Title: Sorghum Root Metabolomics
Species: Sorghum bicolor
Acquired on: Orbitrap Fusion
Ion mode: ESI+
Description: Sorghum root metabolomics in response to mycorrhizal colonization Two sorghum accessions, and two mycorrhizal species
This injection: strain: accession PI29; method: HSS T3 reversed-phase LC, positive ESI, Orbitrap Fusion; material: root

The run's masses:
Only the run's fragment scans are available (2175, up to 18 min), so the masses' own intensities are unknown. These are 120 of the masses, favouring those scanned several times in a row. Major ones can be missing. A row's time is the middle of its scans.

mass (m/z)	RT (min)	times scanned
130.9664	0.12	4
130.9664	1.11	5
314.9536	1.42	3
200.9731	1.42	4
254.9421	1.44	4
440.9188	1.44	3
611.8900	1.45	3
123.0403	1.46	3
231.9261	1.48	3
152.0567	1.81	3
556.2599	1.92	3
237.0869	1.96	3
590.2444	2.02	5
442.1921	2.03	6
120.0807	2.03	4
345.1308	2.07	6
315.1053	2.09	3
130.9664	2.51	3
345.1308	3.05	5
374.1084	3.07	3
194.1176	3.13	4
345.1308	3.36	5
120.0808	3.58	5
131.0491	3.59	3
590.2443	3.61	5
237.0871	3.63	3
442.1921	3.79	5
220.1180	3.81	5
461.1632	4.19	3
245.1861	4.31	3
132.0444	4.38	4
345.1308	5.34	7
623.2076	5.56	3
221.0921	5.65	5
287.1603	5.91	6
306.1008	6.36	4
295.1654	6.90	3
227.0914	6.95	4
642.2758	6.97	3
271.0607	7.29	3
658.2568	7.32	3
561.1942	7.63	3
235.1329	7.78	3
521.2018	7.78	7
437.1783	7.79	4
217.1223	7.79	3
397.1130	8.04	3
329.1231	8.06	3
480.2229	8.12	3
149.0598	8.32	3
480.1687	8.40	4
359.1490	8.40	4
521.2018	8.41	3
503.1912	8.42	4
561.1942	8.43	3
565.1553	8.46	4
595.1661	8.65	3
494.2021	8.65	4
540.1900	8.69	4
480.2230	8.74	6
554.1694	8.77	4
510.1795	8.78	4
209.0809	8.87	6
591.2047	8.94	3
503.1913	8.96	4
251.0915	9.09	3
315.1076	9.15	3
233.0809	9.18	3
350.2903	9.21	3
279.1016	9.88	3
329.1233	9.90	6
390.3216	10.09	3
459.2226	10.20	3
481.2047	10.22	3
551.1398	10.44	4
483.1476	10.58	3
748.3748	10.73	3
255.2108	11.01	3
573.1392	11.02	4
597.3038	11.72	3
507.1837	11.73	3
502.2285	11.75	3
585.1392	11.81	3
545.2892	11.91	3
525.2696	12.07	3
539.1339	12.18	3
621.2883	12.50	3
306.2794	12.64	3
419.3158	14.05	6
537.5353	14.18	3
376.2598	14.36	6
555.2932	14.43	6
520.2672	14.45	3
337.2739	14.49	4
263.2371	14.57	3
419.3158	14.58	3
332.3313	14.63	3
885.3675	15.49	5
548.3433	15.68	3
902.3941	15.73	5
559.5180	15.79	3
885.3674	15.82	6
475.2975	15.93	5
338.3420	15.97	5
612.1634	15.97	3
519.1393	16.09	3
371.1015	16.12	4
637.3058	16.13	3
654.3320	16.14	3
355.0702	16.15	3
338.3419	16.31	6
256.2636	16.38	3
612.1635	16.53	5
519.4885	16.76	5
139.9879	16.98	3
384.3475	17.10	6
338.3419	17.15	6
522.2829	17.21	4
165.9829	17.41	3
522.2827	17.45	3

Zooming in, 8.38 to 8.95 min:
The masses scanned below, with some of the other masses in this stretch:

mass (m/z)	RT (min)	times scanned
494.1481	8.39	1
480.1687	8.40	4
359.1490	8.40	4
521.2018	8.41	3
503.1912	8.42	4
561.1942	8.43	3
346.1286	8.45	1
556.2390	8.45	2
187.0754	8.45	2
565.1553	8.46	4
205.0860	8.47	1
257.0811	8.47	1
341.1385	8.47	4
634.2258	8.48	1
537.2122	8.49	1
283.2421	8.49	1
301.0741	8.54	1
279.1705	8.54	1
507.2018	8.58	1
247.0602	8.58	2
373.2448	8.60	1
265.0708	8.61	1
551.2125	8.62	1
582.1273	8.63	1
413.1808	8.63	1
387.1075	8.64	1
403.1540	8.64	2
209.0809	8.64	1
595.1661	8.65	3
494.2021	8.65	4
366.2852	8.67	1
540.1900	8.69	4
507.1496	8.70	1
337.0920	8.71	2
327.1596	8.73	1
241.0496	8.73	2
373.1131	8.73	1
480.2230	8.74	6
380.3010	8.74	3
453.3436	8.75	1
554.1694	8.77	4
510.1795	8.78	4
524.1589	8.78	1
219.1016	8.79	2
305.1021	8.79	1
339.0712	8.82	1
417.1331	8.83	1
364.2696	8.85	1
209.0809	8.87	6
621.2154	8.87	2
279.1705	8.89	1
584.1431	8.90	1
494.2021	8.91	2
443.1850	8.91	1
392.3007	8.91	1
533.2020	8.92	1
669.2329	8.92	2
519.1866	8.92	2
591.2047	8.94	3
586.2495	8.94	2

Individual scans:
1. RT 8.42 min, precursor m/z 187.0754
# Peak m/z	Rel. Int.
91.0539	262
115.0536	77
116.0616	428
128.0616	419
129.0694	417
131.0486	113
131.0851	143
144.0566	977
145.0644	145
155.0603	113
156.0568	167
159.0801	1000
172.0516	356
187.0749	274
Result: The ion is C12H11O2+. Confidence 1.00.
Peak formulas, by exact mass: 187.0749 = C12H11O2+ (precursor); 172.0516 = C11H8O2+•; 159.0801 = C11H11O+ (CO lost); 156.0568 = C11H8O+•; 145.0644 = C10H9O+ (C2H2O lost); 144.0566 = C10H8O+•; 131.0851 = C10H11+ (C2O2 lost); 131.0486 = C9H7O+ (C3H4O lost); 129.0694 = C10H9+ (C2H2O2 lost); 128.0616 = C10H8+•; 116.0616 = C9H8+•; 115.0536 = C9H7+ (C3H4O2 lost); 91.0539 = C7H7+ (C5H4O2 lost)

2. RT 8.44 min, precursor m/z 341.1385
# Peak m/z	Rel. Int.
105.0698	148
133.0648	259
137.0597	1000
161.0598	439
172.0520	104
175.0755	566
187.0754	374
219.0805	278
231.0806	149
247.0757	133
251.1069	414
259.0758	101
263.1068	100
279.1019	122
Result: The ion is C20H21O5+. Confidence 1.00.
Peak formulas, by exact mass: 231.0806 = C17H11O+; 219.0805 = C16H11O+; 187.0754 = C12H11O2+; 175.0755 = C11H11O2+; 172.0520 = C11H8O2+•; 161.0598 = C10H9O2+; 137.0597 = C8H9O2+; 133.0648 = C9H9O+; 105.0698 = C8H9+
Candidates for C20H22O6 [M+H-H2O]+, with the chance of each: Dehydrodiconiferyl alcohol, COc1cc(C2Oc3c(OC)cc(C=CCO)cc3C2CO)ccc1O: 0.09; COc1cc(C2Oc3cc(C=CCO)cc(OC)c3C2CO)ccc1O: 0.03; not listed: 0.88

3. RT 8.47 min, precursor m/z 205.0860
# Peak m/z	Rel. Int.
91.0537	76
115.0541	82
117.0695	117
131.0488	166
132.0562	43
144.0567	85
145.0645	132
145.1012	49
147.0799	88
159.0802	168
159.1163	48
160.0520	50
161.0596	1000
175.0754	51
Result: The ion is C12H13O3+. Confidence 1.00.
Peak formulas, by exact mass: 175.0754 = C11H11O2+ (CH2O lost); 161.0596 = C10H9O2+ (C2H4O lost); 159.0802 = C11H11O+ (CH2O2 lost); 147.0799 = C10H11O+ (C2H2O2 lost); 145.0645 = C10H9O+ (C2H4O2 lost); 131.0488 = C9H7O+ (C3H6O2 lost); 117.0695 = C9H9+ (C3H4O3 lost); 115.0541 = C9H7+ (C3H6O3 lost); 91.0537 = C7H7+

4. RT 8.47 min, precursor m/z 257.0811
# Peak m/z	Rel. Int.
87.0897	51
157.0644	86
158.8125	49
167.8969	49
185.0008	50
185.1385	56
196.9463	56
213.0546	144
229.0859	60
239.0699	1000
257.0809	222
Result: The ion is C15H13O4+. Confidence 1.00.
Peak formulas, by exact mass: 257.0809 = C15H13O4+ (precursor); 239.0699 = C15H11O3+ (H2O lost); 229.0859 = C14H13O3+ (CO lost); 213.0546 = C13H9O3+ (C2H4O lost); 157.0644 = C11H9O+

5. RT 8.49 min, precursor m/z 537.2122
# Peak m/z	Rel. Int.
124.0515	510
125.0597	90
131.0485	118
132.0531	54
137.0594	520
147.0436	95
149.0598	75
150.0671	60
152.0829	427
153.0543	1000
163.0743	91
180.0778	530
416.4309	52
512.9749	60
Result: Precursor ion composition C30H33O9+; no structure assigned.
Peak formulas, by exact mass: 180.0778 = C10H12O3+•; 163.0743 = C10H11O2+; 153.0543 = C8H9O3+; 152.0829 = C9H12O2+•; 149.0598 = C9H9O2+; 147.0436 = C9H7O2+; 137.0594 = C8H9O2+; 131.0485 = C9H7O+; 125.0597 = C7H9O2+; 124.0515 = C7H8O2+•

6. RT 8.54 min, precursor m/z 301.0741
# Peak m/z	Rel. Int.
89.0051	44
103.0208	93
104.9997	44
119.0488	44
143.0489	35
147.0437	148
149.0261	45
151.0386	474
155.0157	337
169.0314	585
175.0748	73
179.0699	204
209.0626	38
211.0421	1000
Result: Ion C13H17O6S+, likely [M+H]+ of C13H16O6S; structure open. Confidence 0.99.
Peak formulas, by exact mass: 211.0421 = C10H11O3S+ (C3H6O3 lost); 179.0699 = C10H11O3+; 175.0748 = C11H11O2+; 169.0314 = C8H9O2S+; 155.0157 = C7H7O2S+; 151.0386 = C8H7O3+; 149.0261 = C5H9O3S+; 147.0437 = C9H7O2+; 119.0488 = C8H7O+; 104.9997 = C3H5O2S+; 103.0208 = C4H7OS+; 89.0051 = C3H5OS+
Candidates for C13H16O6S [M+H]+, with the chance of each: COc1cc(C(=O)CCSCC(O)C(=O)O)ccc1O (in silico): 0.22; not listed: 0.78

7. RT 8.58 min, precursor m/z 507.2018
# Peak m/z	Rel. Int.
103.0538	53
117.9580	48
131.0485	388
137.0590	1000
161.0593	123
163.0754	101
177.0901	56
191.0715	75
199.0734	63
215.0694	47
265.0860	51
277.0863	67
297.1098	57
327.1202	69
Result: Ion C29H31O8+, likely [M+H]+ of C29H30O8; structure open. Confidence 0.72.
Peak formulas, by exact mass: 215.0694 = C13H11O3+; 177.0901 = C11H13O2+; 163.0754 = C10H11O2+; 161.0593 = C10H9O2+; 137.0590 = C8H9O2+; 131.0485 = C9H7O+; 103.0538 = C8H7+

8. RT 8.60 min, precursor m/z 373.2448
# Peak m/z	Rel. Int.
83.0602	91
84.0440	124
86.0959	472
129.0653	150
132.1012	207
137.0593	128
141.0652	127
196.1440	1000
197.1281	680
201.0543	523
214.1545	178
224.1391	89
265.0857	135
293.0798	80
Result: Ion C17H33N4O5+, likely [M+H]+ of C17H32N4O5; structure open. Confidence 0.97.
Peak formulas, by exact mass: 224.1391 = C11H18N3O2+; 214.1545 = C10H20N3O2+; 201.0543 = C12H9O3+; 197.1281 = C10H17N2O2+; 196.1440 = C10H18N3O+; 141.0652 = C6H9N2O2+; 137.0593 = C8H9O2+; 132.1012 = C6H14NO2+; 129.0653 = C5H9N2O2+; 86.0959 = C5H12N+; 84.0440 = C4H6NO+; 83.0602 = C4H7N2+

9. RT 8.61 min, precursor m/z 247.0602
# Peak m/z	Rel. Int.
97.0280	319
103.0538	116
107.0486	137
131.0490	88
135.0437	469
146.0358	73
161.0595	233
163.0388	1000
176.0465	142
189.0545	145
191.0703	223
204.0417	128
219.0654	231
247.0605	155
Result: The ion is C13H11O5+. Confidence 1.00.
Peak formulas, by exact mass: 247.0605 = C13H11O5+ (precursor); 219.0654 = C12H11O4+ (CO lost); 204.0417 = C11H8O4+•; 191.0703 = C11H11O3+ (C2O2 lost); 189.0545 = C11H9O3+ (C2H2O2 lost); 176.0465 = C10H8O3+•; 163.0388 = C9H7O3+ (C4H4O2 lost); 161.0595 = C10H9O2+ (C3H2O3 lost); 135.0437 = C8H7O2+; 131.0490 = C9H7O+; 107.0486 = C7H7O+; 103.0538 = C8H7+; 97.0280 = C5H5O2+

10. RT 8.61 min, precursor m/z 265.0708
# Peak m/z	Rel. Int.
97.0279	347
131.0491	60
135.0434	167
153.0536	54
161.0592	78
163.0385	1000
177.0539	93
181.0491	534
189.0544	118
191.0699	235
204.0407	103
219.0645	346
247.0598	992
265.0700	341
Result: The ion is C13H13O6+. Confidence 0.99.
Peak formulas, by exact mass: 265.0700 = C13H13O6+ (precursor); 247.0598 = C13H11O5+ (H2O lost); 219.0645 = C12H11O4+ (CH2O2 lost); 204.0407 = C11H8O4+•; 191.0699 = C11H11O3+ (C2H2O3 lost); 189.0544 = C11H9O3+ (C2H4O3 lost); 181.0491 = C9H9O4+ (C4H4O2 lost); 177.0539 = C10H9O3+ (C3H4O3 lost); 163.0385 = C9H7O3+; 161.0592 = C10H9O2+; 153.0536 = C8H9O3+; 135.0434 = C8H7O2+; 131.0491 = C9H7O+; 97.0279 = C5H5O2+

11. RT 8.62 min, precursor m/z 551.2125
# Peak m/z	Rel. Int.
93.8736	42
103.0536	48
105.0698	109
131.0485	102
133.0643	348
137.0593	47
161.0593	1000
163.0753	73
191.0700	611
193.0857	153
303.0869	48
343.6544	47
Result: Level 3: related to the [M+H-H2O]+ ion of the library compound, COc1ccc(C(OC2OC(CO)C(O)C(O)C2O)C(CO)Oc2ccc(C=CCO)cc2OC)cc1O, with +CH2O (+30.0106 Da). 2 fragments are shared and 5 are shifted. That gives C27H35O12+. The scaffold is a hypothesis.
Peak formulas, by exact mass: 193.0857 = C11H13O3+; 191.0700 = C11H11O3+; 163.0753 = C10H11O2+; 161.0593 = C10H9O2+; 137.0593 = C8H9O2+; 133.0643 = C9H9O+; 131.0485 = C9H7O+; 105.0698 = C8H9+; 103.0536 = C8H7+

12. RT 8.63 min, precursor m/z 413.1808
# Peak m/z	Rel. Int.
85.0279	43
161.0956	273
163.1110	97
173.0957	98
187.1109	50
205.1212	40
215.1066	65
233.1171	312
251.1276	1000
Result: Ion C20H29O9+, likely [M+H]+ of C20H28O9; structure open. Confidence 0.93.
Peak formulas, by exact mass: 251.1276 = C14H19O4+; 233.1171 = C14H17O3+; 215.1066 = C14H15O2+; 187.1109 = C13H15O+; 173.0957 = C12H13O+; 163.1110 = C11H15O+; 161.0956 = C11H13O+; 85.0279 = C4H5O2+

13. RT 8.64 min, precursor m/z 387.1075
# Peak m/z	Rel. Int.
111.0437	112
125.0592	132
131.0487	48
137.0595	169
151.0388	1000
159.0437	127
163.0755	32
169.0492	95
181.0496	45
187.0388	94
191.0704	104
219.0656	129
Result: Ion C20H19O8+, likely [M+H]+ of C20H18O8; structure open. Confidence 0.87.
Peak formulas, by exact mass: 191.0704 = C11H11O3+; 187.0388 = C11H7O3+; 181.0496 = C9H9O4+; 169.0492 = C8H9O4+; 159.0437 = C10H7O2+; 151.0388 = C8H7O3+; 137.0595 = C8H9O2+; 131.0487 = C9H7O+; 125.0592 = C7H9O2+; 111.0437 = C6H7O2+
Candidates for C20H18O8 [M+H]+, with the chance of each: COc1cc(C(=O)OCC#CCOC(=O)c2ccc(O)c(OC)c2)ccc1O: 0.21; 3,4-bis(4-hydroxy-3-methoxybenzoyl)oxolan-2-one, COc1cc(C(=O)C2COC(=O)C2C(=O)c2ccc(O)c(OC)c2)ccc1O: 0.04; not listed: 0.75

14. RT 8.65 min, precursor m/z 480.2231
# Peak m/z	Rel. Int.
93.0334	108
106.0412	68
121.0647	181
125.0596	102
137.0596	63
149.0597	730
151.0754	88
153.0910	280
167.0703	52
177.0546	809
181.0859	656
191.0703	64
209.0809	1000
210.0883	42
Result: Ion C24H34NO9+, likely [M+NH4]+ of C24H30O9; structure open. Confidence 0.97.
Peak formulas, by exact mass: 209.0809 = C11H13O4+; 191.0703 = C11H11O3+; 181.0859 = C10H13O3+; 177.0546 = C10H9O3+; 167.0703 = C9H11O3+; 153.0910 = C9H13O2+; 151.0754 = C9H11O2+; 149.0597 = C9H9O2+; 137.0596 = C8H9O2+; 125.0596 = C7H9O2+; 121.0647 = C8H9O+; 93.0334 = C6H5O+

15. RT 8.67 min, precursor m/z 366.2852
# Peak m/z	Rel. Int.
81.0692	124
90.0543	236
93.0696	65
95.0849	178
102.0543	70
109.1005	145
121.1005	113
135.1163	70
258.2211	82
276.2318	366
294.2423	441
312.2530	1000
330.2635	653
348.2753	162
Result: The ion is C18H40NO6+. Confidence 0.98.
Peak formulas, by exact mass: 330.2635 = C18H36NO4+ (2 H2O lost); 312.2530 = C18H34NO3+ (3 H2O lost); 294.2423 = C18H32NO2+; 276.2318 = C18H30NO+; 135.1163 = C10H15+; 121.1005 = C9H13+; 109.1005 = C8H13+; 102.0543 = C4H8NO2+; 95.0849 = C7H11+; 93.0696 = C7H9+; 90.0543 = C3H8NO2+; 81.0692 = C6H9+

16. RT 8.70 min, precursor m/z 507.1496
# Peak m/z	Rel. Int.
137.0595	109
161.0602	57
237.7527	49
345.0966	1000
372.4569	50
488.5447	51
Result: Best ion formula, uncertain: C24H27O12+. Confidence 0.84.
Peak formulas, by exact mass: 345.0966 = C18H17O7+; 137.0595 = C8H9O2+

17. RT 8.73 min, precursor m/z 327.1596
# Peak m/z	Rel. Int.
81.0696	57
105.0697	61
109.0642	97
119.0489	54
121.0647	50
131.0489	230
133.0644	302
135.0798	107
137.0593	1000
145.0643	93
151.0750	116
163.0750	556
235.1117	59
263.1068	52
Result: The ion is C20H23O4+. Confidence 1.00.
Peak formulas, by exact mass: 235.1117 = C17H15O+ (C3H8O3 lost); 163.0750 = C10H11O2+; 151.0750 = C9H11O2+; 145.0643 = C10H9O+; 137.0593 = C8H9O2+; 135.0798 = C9H11O+; 133.0644 = C9H9O+; 131.0489 = C9H7O+; 121.0647 = C8H9O+; 119.0489 = C8H7O+; 109.0642 = C7H9O+; 105.0697 = C8H9+; 81.0696 = C6H9+

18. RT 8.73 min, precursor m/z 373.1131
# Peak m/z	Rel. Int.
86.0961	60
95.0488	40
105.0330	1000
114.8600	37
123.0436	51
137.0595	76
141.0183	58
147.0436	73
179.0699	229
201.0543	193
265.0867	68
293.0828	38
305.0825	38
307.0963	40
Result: Level 3: C16H20O10 | [M+H]+ | 6-(3-benzoyloxy-2-hydroxypropoxy)-3,4,5-trihydroxyoxane-2-carboxylic acid or isomer | O=C(OCC(O)COC1OC(C(=O)O)C(O)C(O)C1O)c1ccccc1. Class: Organic oxygen compounds / Organooxygen compounds.
Peak formulas, by exact mass: 201.0543 = C12H9O3+; 179.0699 = C10H11O3+; 141.0183 = C6H5O4+; 123.0436 = C7H7O2+; 105.0330 = C7H5O+; 95.0488 = C6H7O+

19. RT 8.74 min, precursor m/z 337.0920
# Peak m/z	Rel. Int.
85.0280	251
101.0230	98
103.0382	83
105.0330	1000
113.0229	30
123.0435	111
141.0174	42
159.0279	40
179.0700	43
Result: Best ion formula, uncertain: C16H17O8+. Confidence 0.85.
Peak formulas, by exact mass: 179.0700 = C10H11O3+; 141.0174 = C6H5O4+; 123.0435 = C7H7O2+; 105.0330 = C7H5O+; 103.0382 = C4H7O3+; 101.0230 = C4H5O3+; 85.0280 = C4H5O2+

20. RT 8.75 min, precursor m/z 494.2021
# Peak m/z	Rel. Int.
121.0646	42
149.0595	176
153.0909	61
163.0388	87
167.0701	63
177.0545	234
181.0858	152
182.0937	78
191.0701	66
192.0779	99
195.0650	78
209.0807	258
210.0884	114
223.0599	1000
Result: Ion C24H32NO10+, likely [M+NH4]+ of C24H28O10; structure open. Confidence 0.99.
Peak formulas, by exact mass: 223.0599 = C11H11O5+; 210.0884 = C11H14O4+•; 209.0807 = C11H13O4+; 195.0650 = C10H11O4+; 191.0701 = C11H11O3+; 181.0858 = C10H13O3+; 177.0545 = C10H9O3+; 167.0701 = C9H11O3+; 163.0388 = C9H7O3+; 153.0909 = C9H13O2+; 149.0595 = C9H9O2+; 121.0646 = C8H9O+
Candidates for C24H28O10 [M+NH4]+, with the chance of each: COc1cc(C(=O)C(COC(C)=O)Oc2c(OC)cc(C)cc2OC)cc(OC)c1OC(C)=O: 0.08; COc1cc(C(OC(C)=O)C(C)Oc2c(OC)cc(C=CC(=O)O)cc2OC)cc(OC)c1O (in silico): 0.04; not listed: 0.88

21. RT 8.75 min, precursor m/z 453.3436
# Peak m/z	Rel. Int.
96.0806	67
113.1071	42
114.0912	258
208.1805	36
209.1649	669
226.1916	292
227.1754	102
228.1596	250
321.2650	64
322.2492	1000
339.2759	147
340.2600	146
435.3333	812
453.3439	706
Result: The ion is C24H45N4O4+. Confidence 0.99. Likely class: Lactams.
Peak formulas, by exact mass: 453.3439 = C24H45N4O4+ (precursor); 322.2492 = C20H34O3+•; 227.1754 = C12H23N2O2+; 209.1649 = C12H21N2O+; 114.0912 = C6H12NO+; 113.1071 = C6H13N2+; 96.0806 = C6H10N+

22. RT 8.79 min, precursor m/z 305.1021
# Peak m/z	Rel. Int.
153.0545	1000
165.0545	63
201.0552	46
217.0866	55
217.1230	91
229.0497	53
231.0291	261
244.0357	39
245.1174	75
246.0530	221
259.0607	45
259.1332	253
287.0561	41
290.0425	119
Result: The ion is C16H17O6+. Confidence 0.99.
Peak formulas, by exact mass: 229.0497 = C13H9O4+ (C3H8O2 lost); 165.0545 = C9H9O3+; 153.0545 = C8H9O3+

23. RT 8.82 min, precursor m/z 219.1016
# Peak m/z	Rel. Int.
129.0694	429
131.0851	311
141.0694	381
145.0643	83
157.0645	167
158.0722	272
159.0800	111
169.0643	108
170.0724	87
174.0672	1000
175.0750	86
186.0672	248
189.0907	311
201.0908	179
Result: The ion is C13H15O3+. Confidence 1.00.
Peak formulas, by exact mass: 201.0908 = C13H13O2+ (H2O lost); 189.0907 = C12H13O2+ (CH2O lost); 186.0672 = C12H10O2+•; 175.0750 = C11H11O2+ (C2H4O lost); 174.0672 = C11H10O2+•; 169.0643 = C12H9O+; 159.0800 = C11H11O+ (C2H4O2 lost); 158.0722 = C11H10O+•; 157.0645 = C11H9O+ (C2H6O2 lost); 145.0643 = C10H9O+ (C3H6O2 lost); 141.0694 = C11H9+ (C2H6O3 lost); 131.0851 = C10H11+ (C3H4O3 lost); 129.0694 = C10H9+ (C3H6O3 lost)

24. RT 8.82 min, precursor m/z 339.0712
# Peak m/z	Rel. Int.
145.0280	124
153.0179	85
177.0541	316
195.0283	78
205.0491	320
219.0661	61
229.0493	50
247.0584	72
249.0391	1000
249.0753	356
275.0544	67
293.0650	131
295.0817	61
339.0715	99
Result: Ion C15H15O9+, likely [M+H]+ of C15H14O9; structure open. Confidence 0.97.
Peak formulas, by exact mass: 339.0715 = C15H15O9+ (precursor); 293.0650 = C14H13O7+ (CH2O2 lost); 275.0544 = C14H11O6+ (CH2O2 + H2O lost); 249.0753 = C13H13O5+ (C2H2O4 lost); 249.0391 = C12H9O6+ (C3H6O3 lost); 247.0584 = C13H11O5+ (C2H4O4 lost); 229.0493 = C13H9O4+; 205.0491 = C11H9O4+; 195.0283 = C9H7O5+; 177.0541 = C10H9O3+; 153.0179 = C7H5O4+; 145.0280 = C9H5O2+

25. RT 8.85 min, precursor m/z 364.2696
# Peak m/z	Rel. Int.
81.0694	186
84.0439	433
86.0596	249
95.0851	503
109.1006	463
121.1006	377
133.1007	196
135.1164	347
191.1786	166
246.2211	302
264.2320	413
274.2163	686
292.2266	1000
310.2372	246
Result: Ion C18H38NO6+, likely [M+H]+ of C18H37NO6; structure open. Confidence 0.97.
Peak formulas, by exact mass: 310.2372 = C18H32NO3+ (3 H2O lost); 292.2266 = C18H30NO2+; 274.2163 = C18H28NO+; 264.2320 = C17H30NO+; 246.2211 = C17H28N+; 191.1786 = C14H23+; 135.1164 = C10H15+; 133.1007 = C10H13+; 121.1006 = C9H13+; 109.1006 = C8H13+; 95.0851 = C7H11+; 86.0596 = C4H8NO+; 84.0439 = C4H6NO+; 81.0694 = C6H9+
Candidates for C18H37NO6 [M+H]+, with the chance of each: OCCCC(O)CCCCCCCCC(O)C1NC(CO)C(O)C1O: 0.23; OCCCCC(O)CCCCCCCC(O)C1NC(CO)C(O)C1O (in silico): 0.06; OCCCC(O)C(O)CCCCCCCCC1NC(CO)C(O)C1O: 0.04; not listed: 0.67

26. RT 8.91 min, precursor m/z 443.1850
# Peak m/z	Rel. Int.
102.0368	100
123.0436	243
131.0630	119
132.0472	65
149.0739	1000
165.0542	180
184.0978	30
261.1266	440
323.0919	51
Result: Tentative formulas, best first: C20H31N2O7S+ 0.75. If C20H31N2O7S+: assigned product ions: 165.0542 C9H9O3+, 149.0739 C5H13N2OS+, 132.0472 C5H10NOS+, 131.0630 C5H11N2S+, 123.0436 C7H7O2+, 102.0368 C4H8NS+. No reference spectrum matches.

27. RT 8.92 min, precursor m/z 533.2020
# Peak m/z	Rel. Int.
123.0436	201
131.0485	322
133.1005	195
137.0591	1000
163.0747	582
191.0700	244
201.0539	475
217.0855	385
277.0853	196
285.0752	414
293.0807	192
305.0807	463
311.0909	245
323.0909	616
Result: Ion C27H33O11+, likely [M+H]+ of C27H32O11; structure open. Confidence 0.82.
Peak formulas, by exact mass: 323.0909 = C19H15O5+; 311.0909 = C18H15O5+; 293.0807 = C18H13O4+; 285.0752 = C16H13O5+; 277.0853 = C18H13O3+; 217.0855 = C13H13O3+; 201.0539 = C12H9O3+; 191.0700 = C11H11O3+; 163.0747 = C10H11O2+; 137.0591 = C8H9O2+; 133.1005 = C10H13+; 131.0485 = C9H7O+; 123.0436 = C7H7O2+

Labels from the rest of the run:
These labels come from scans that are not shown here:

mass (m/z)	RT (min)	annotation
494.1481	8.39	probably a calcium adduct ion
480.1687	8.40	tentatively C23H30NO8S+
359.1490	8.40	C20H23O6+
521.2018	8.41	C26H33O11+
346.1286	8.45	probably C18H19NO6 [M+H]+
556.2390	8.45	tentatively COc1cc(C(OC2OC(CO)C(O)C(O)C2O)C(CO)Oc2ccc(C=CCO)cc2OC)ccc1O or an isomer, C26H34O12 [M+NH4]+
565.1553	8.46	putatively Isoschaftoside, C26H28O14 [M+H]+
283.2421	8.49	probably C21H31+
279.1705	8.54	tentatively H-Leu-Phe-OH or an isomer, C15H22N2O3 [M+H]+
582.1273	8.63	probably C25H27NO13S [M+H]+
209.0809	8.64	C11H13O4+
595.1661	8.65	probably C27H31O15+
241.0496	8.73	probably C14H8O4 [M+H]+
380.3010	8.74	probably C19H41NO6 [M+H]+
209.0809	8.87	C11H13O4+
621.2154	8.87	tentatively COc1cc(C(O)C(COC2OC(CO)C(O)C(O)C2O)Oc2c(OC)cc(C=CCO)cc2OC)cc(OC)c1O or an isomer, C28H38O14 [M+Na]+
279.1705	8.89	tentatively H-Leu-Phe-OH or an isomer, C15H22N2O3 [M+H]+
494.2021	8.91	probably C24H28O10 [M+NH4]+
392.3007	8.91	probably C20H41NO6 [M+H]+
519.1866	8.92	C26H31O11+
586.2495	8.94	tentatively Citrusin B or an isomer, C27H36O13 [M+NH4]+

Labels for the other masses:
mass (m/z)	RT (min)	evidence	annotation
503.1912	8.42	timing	probably [M+H-2H2O]+ of the molecule that gives 556.2390 (C26H34O12)
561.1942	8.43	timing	probably [M+Na]+ of the molecule that gives 556.2390 (C26H34O12)
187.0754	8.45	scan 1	C12H11O2+
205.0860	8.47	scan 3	C12H13O3+
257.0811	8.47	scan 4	C15H13O4+
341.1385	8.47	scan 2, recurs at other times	C20H21O5+ (perhaps background, or a peak's tail)
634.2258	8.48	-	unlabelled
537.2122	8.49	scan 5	C30H33O9+
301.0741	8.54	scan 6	probably C13H16O6S [M+H]+
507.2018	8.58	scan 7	probably C29H30O8 [M+H]+
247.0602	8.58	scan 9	C13H11O5+
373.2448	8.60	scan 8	probably C17H32N4O5 [M+H]+
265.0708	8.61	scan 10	C13H13O6+
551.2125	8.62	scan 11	C27H35O12+
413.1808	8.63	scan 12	probably C20H28O9 [M+H]+
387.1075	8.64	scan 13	probably C20H18O8 [M+H]+
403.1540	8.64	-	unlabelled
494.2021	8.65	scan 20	probably C24H28O10 [M+NH4]+
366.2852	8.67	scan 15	C18H40NO6+
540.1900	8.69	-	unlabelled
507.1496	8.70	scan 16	tentatively C24H27O12+
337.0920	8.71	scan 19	tentatively C16H17O8+
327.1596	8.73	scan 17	C20H23O4+
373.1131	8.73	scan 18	tentatively 6-(3-benzoyloxy-2-hydroxypropoxy)-3,4,5-trihydroxyoxane-2-carboxylic acid or an isomer, C16H20O10 [M+H]+
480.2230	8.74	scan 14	probably C24H30O9 [M+NH4]+
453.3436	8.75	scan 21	C24H45N4O4+
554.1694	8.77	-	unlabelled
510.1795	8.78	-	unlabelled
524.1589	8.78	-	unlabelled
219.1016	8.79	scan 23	C13H15O3+
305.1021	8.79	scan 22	C16H17O6+
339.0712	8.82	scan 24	probably C15H14O9 [M+H]+
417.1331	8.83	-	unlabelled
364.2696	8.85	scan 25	probably C18H37NO6 [M+H]+
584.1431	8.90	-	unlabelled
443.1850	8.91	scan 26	unlabelled
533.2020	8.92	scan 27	probably C27H32O11 [M+H]+
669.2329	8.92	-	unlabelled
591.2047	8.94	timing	probably [M+Na]+ of the molecule that gives 586.2495 (tentatively Citrusin B or an isomer)

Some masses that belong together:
- At 8.45 min, 3 masses probably come from one molecule, tentatively COc1cc(C(OC2OC(CO)C(O)C(O)C2O)C(CO)Oc2ccc(C=CCO)cc2OC)ccc1O or an isomer (C26H34O12): 556.2390 [M+NH4]+, 561.1942 [M+Na]+ and 503.1912 [M+H-2H2O]+.
- At 8.94 min, 2 masses probably come from one molecule, tentatively Citrusin B or an isomer (C27H36O13): 586.2495 [M+NH4]+ and 591.2047 [M+Na]+.